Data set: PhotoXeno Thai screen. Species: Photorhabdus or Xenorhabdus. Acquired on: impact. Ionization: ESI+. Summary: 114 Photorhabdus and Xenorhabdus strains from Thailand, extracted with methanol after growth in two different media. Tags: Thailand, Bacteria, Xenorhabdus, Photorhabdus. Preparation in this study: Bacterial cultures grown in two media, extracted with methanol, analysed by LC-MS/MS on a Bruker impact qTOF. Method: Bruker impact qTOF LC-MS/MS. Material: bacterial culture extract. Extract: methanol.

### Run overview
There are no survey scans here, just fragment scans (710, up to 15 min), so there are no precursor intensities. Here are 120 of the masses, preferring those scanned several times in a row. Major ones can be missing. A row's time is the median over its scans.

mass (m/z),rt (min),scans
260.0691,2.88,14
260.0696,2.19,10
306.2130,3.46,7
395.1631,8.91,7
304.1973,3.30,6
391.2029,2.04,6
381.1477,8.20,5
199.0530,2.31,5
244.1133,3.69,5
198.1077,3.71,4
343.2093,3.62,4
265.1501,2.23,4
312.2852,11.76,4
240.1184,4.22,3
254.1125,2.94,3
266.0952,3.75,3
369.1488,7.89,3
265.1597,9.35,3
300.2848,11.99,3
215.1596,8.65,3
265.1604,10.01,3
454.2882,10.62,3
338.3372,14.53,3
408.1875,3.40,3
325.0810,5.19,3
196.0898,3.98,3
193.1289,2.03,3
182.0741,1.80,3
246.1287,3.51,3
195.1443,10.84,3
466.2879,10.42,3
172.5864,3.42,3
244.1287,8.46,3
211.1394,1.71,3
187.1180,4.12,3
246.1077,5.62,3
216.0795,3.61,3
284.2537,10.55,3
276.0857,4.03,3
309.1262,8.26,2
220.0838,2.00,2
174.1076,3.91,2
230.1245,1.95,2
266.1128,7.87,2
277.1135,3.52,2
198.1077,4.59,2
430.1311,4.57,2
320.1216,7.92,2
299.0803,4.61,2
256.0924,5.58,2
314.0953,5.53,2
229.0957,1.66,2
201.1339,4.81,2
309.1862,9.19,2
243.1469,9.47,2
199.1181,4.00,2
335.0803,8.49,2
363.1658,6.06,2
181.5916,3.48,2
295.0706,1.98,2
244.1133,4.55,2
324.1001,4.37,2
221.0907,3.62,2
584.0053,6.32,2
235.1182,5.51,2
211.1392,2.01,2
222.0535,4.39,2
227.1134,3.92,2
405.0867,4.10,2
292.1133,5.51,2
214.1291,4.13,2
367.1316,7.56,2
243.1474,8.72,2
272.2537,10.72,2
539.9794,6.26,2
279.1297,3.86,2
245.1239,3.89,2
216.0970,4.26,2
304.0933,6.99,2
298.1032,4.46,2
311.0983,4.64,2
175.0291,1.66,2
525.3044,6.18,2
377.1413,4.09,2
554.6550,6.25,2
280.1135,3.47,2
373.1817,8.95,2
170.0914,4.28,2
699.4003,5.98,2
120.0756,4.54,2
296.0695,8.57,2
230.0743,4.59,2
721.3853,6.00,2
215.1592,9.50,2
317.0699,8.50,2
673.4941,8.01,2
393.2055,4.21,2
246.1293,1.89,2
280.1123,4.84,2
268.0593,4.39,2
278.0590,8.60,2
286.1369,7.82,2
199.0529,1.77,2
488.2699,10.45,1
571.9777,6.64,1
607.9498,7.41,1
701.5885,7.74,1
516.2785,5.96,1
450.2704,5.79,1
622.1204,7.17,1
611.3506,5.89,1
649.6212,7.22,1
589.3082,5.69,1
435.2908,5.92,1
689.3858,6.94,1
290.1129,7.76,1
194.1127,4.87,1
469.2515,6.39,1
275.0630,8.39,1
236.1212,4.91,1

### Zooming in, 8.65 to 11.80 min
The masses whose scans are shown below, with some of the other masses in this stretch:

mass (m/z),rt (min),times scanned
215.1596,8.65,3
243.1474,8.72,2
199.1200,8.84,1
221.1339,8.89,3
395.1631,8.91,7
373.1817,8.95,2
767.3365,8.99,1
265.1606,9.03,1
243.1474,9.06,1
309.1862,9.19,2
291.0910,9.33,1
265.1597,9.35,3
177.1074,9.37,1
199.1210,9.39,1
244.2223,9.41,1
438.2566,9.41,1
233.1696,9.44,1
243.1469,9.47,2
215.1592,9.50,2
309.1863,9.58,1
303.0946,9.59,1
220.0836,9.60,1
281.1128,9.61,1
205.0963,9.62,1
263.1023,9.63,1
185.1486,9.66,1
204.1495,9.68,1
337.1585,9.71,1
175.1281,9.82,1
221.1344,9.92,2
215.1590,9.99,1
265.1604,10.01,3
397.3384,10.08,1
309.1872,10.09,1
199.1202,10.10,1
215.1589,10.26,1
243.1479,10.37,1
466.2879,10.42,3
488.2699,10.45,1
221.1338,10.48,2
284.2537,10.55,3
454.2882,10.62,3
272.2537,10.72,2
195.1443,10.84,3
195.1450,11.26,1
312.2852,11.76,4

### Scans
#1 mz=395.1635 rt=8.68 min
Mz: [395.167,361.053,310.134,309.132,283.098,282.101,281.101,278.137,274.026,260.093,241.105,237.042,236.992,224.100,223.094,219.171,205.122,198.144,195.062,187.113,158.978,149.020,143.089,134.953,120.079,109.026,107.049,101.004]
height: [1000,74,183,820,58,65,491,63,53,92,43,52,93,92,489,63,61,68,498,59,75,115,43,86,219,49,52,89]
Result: Candidate ion formulas, none certain: C16H31N2O5S2+ 0.08.

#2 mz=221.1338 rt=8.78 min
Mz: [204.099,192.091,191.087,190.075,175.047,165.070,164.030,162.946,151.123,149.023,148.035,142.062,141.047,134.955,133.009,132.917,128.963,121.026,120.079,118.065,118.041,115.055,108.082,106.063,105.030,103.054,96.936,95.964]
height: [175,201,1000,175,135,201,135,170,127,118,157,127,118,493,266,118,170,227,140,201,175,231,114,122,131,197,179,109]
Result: Unknown.

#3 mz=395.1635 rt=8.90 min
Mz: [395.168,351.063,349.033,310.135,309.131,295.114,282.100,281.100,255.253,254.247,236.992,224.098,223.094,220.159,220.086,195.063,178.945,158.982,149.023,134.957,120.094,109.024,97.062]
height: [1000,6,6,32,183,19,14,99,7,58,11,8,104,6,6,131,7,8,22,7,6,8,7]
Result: Ion C18H28NaO8+, likely [M+Na]+ of C18H28O8; structure open. Class: Carboxylic acids and derivatives.
Assigned peaks:
  109.024: C4H6NaO2+
  149.023: C8H5O3+
  395.168: C18H28NaO8+ (precursor)
Structure candidates for C18H28O8 [M+Na]+, most likely first:
  CC1CCCC(=O)OC(C)CC(=O)OC(C)CC(=O)OC(C)CC(=O)O1 (in silico), p=15%
  not listed, p=85%

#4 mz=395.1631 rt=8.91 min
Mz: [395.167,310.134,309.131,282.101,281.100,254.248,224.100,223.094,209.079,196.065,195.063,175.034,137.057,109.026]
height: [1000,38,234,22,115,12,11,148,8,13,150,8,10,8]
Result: Ion C18H28NaO8+, likely [M+Na]+ of C18H28O8; structure open. Class: Carboxylic acids and derivatives.
Assigned peaks:
  137.057: C6H10NaO2+
  395.167: C18H28NaO8+ (precursor)
Structure candidates for C18H28O8 [M+Na]+, most likely first:
  CC1CCCC(=O)OC(C)CC(=O)OC(C)CC(=O)OC(C)CC(=O)O1 (in silico), p=15%
  not listed, p=85%

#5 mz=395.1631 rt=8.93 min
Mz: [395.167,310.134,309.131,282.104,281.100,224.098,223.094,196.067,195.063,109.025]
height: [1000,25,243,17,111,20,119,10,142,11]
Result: Ion C18H28NaO8+, likely [M+Na]+ of C18H28O8; structure open. Class: Carboxylic acids and derivatives.
Assigned peaks:
  109.025: C4H6NaO2+
  395.167: C18H28NaO8+ (precursor)
Structure candidates for C18H28O8 [M+Na]+, most likely first:
  CC1CCCC(=O)OC(C)CC(=O)OC(C)CC(=O)OC(C)CC(=O)O1 (in silico), p=15%
  not listed, p=85%

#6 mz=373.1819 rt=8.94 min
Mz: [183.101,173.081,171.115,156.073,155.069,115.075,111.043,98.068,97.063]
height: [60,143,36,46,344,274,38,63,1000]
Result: Comes out with scan 3, and the two masses fit one molecule, C18H28O8, as [M+Na]+ there and [M+H]+ here. The ion is then C18H29O8+.
Assigned peaks:
  97.063: C6H9O+
  115.075: C6H11O2+
  155.069: C8H11O3+
  173.081: C8H13O4+
  183.101: C10H15O3+

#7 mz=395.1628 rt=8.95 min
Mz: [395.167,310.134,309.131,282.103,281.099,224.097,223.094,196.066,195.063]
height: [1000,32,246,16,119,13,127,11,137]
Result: Ion C18H28NaO8+, likely [M+Na]+ of C18H28O8; structure open. Class: Carboxylic acids and derivatives.
Structure candidates for C18H28O8 [M+Na]+, most likely first:
  CC1CCCC(=O)OC(C)CC(=O)OC(C)CC(=O)OC(C)CC(=O)O1 (in silico), p=15%
  not listed, p=85%

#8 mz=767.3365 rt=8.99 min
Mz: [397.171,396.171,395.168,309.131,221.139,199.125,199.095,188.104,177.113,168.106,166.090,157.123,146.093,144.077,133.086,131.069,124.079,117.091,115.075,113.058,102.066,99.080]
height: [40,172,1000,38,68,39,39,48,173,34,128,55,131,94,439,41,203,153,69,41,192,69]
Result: Comes out with scan 3, and together they fit one molecule, C18H28O8, as [M+Na]+ there and [2M+Na]+ here. The ion is then C36H56NaO16+.
Assigned peaks:
  99.080: C6H11O+
  115.075: C6H11O2+
  117.091: C6H13O2+
  131.069: C6H11O3+
  133.086: C6H13O3+
  157.123: C9H17O2+
  177.113: C8H17O4+
  221.139: C10H21O5+

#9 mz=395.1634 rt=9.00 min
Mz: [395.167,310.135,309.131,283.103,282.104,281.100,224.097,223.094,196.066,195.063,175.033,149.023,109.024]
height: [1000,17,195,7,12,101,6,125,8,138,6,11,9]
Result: Ion C18H28NaO8+, likely [M+Na]+ of C18H28O8; structure open. Class: Carboxylic acids and derivatives.
Assigned peaks:
  109.024: C4H6NaO2+
  149.023: C8H5O3+
  395.167: C18H28NaO8+ (precursor)
Structure candidates for C18H28O8 [M+Na]+, most likely first:
  CC1CCCC(=O)OC(C)CC(=O)OC(C)CC(=O)OC(C)CC(=O)O1 (in silico), p=15%
  not listed, p=85%

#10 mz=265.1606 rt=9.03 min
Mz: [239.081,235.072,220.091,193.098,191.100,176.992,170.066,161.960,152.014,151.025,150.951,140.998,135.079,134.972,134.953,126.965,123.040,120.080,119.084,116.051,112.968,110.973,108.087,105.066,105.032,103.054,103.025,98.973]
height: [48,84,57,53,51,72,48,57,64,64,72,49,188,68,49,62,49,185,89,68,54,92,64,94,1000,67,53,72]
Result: Candidate ion formulas, none certain: C12H25O6+ 0.09.

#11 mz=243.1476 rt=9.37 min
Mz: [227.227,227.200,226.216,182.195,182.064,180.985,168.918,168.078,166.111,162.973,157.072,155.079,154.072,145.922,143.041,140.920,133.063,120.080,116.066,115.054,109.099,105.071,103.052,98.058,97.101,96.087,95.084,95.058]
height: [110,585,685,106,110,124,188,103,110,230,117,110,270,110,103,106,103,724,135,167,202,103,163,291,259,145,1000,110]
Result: Composition C15H19N2O+; not identified further. A better scan would help confirm this. Some main peaks are unassigned, so the spectrum may be mixed.

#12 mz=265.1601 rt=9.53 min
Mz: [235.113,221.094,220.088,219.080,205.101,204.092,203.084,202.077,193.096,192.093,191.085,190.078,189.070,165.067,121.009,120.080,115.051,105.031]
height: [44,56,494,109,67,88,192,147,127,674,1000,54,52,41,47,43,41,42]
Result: Candidate ion formulas, none certain: C19H21O+ 0.56. If C19H21O+: fragment formulas: 235.113 C17H15O+, 205.101 C16H13+, 203.084 C16H11+, 191.085 C15H11+, 165.067 C13H9+, 105.031 C7H5O+.

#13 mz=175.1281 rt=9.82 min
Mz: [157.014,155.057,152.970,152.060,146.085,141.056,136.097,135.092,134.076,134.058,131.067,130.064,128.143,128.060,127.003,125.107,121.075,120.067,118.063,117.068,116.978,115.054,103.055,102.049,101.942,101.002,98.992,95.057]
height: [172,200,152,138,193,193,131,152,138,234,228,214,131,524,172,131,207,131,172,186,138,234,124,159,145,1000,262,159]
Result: Unassigned.

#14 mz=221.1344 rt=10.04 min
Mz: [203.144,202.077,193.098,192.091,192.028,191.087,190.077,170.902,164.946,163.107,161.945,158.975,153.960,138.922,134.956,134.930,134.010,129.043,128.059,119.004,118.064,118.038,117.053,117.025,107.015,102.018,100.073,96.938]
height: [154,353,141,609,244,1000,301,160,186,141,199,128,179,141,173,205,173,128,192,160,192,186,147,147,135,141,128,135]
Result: Unknown.

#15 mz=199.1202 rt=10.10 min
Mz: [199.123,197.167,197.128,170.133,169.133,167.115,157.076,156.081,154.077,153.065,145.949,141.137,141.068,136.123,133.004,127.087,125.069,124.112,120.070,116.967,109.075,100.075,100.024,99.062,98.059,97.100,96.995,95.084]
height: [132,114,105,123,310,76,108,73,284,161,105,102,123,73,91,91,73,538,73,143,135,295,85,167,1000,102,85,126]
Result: Fragments with one fitting formula: 124.112 C8H14N+, 97.100 C7H13+.

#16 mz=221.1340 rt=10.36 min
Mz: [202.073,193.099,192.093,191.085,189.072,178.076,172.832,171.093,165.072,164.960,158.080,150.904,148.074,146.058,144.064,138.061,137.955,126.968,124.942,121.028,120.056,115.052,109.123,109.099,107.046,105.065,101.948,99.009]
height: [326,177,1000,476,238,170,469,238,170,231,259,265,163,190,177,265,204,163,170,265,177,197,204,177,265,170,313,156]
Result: Neutral losses: C4H8 to 165.072.

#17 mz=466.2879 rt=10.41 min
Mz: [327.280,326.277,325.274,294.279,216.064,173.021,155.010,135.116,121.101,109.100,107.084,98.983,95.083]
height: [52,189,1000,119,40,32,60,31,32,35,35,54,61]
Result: Fragments are those of a lysophosphatidylethanolamine. Mass fits LPE 17:1, C22H44NO7P, as [M+H]+.
Assigned peaks:
  95.083: C7H11+
  98.983: H4O4P+
  294.279: C19H36NO+
  325.274: C20H37O3+

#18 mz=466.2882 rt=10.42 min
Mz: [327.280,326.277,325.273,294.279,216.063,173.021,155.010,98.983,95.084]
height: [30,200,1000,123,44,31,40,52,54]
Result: lysophosphatidylethanolamine; LPE 17:1; C22H44NO7P; [M+H]+. Double-bond position and branching are not determined.
Assigned peaks:
  95.084: C7H11+
  98.983: H4O4P+
  294.279: C19H36NO+
  325.273: C20H37O3+

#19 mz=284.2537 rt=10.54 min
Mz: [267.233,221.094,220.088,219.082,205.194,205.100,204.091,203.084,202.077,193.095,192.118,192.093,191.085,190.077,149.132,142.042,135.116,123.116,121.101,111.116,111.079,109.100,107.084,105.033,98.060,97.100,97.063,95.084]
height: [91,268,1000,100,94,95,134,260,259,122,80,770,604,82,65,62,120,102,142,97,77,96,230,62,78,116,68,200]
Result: Fragments with one fitting formula: 97.100 C7H13+.

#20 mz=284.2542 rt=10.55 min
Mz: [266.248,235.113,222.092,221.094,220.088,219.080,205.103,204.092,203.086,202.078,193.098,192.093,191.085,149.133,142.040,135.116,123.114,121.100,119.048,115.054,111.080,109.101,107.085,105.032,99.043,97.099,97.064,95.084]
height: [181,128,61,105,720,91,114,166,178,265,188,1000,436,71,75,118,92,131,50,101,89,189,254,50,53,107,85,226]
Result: Fragments with one fitting formula: 97.099 C7H13+.

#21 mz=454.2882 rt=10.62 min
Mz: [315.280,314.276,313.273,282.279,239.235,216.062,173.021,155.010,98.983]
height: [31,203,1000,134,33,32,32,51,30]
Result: Level 3: LPE 16:0 | C21H44NO7P | [M+H]+. The spectrum gives chain length, not branching or attachment site.
Assigned peaks:
  282.279: C18H36NO+
  313.273: C19H37O3+

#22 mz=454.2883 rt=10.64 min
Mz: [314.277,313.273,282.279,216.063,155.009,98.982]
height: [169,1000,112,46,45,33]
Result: Level 3: LPE 16:0 | C21H44NO7P | [M+H]+. Branching and the place of the chain on the backbone are not determined.
Assigned peaks:
  155.009: C3H8O5P+
  282.279: C18H36NO+
  313.273: C19H37O3+

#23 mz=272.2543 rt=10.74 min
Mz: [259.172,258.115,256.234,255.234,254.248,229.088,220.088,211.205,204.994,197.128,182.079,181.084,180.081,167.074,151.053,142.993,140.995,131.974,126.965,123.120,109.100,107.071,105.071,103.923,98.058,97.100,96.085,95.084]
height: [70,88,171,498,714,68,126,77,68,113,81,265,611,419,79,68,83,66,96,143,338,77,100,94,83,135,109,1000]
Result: Tentative composition C16H34NO2+. A better scan would help confirm this.

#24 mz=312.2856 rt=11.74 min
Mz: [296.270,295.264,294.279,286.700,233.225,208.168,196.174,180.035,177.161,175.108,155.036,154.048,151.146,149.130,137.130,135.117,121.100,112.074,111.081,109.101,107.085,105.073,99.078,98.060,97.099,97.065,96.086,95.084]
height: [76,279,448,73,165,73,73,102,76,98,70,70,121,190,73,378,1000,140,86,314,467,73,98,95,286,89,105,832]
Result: Tentatively the lipid NAE 17:1 (C19H37NO2, [M+H]+). A better scan would help confirm this.
Assigned peaks:
  95.084: C7H11+
  97.065: C6H9O+
  97.099: C7H13+
  98.060: C5H8NO+
  107.085: C8H11+
  109.101: C8H13+
  111.081: C7H11O+
  112.074: C6H10NO+
  121.100: C9H13+
  135.117: C10H15+
  137.130: C10H17+
  149.130: C11H17+
  151.146: C11H19+
  233.225: C17H29+
  294.279: C19H36NO+ loss of H2O
  295.264: C19H35O2+ loss of NH3

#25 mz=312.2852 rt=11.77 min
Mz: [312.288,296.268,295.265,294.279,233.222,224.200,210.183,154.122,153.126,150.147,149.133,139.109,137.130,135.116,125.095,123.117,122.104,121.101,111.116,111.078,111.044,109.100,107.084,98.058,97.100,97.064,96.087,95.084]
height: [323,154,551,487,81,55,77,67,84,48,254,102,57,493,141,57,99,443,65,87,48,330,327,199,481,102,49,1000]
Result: Tentatively the lipid NAE 17:1 (C19H37NO2, [M+H]+). A better scan would help confirm this.
Assigned peaks:
  95.084: C7H11+
  97.064: C6H9O+
  97.100: C7H13+
  98.058: C5H8NO+
  107.084: C8H11+
  109.100: C8H13+
  111.044: C6H7O2+
  111.078: C7H11O+
  111.116: C8H15+
  121.101: C9H13+
  123.117: C9H15+
  125.095: C8H13O+
  135.116: C10H15+
  139.109: C9H15O+
  149.133: C11H17+
  153.126: C10H17O+
  154.122: C9H16NO+
  210.183: C13H24NO+
  224.200: C14H26NO+ loss of C5H12O
  233.222: C17H29+
  294.279: C19H36NO+ loss of H2O
  295.265: C19H35O2+ loss of NH3
  312.288: C19H38NO2+ (precursor)

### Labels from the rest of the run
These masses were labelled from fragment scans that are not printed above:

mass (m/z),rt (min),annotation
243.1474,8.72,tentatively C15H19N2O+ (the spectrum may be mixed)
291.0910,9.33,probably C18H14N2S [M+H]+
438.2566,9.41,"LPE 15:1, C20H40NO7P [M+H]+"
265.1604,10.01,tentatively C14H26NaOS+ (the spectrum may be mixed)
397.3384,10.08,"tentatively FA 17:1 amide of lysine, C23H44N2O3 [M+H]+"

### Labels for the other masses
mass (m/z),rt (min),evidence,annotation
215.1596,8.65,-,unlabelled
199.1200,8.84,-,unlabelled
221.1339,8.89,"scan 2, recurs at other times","unlabelled (perhaps background, or a peak's tail)"
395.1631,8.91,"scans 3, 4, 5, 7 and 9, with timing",probably [M+Na]+ of the molecule that gives 373.1817 (C18H28O8)
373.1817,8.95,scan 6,probably C18H28O8 [M+H]+
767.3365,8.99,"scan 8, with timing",probably [2M+Na]+ of the molecule that gives 373.1817 (C18H28O8)
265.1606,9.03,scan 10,unlabelled
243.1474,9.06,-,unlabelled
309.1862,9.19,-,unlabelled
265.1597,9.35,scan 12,unlabelled
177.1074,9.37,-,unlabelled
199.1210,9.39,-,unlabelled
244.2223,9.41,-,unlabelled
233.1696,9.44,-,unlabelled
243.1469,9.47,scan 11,probably C15H19N2O+ (the spectrum may be mixed)
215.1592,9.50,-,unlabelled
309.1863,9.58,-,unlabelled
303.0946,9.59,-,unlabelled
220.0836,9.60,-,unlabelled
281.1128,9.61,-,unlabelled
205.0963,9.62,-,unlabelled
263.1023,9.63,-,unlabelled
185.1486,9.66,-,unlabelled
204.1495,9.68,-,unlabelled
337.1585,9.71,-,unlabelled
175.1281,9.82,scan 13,unlabelled
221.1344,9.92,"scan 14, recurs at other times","unlabelled (perhaps background, or a peak's tail)"
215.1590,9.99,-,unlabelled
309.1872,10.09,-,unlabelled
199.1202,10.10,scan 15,unlabelled
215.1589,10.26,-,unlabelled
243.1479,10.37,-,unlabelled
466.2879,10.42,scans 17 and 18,"LPE 17:1, C22H44NO7P [M+H]+"
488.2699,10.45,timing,probably [M+Na]+ of the molecule that gives 466.2879 (LPE 17:1)
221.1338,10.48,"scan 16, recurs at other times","unlabelled (perhaps background, or a peak's tail)"
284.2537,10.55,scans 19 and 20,unlabelled
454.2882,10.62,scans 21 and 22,"LPE 16:0, C21H44NO7P [M+H]+"
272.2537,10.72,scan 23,tentatively C16H34NO2+
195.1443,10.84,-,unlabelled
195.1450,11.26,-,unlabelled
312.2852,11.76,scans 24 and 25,"tentatively NAE 17:1, C19H37NO2 [M+H]+, usually a lab contaminant"

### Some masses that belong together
- At 8.95 min, 3 masses probably come from one molecule, C18H28O8: 373.1817 [M+H]+, 395.1631 [M+Na]+ and 767.3365 [2M+Na]+.
- At 10.42 min, 2 masses probably come from one molecule, LPE 17:1 (C22H44NO7P): 466.2879 [M+H]+ and 488.2699 [M+Na]+.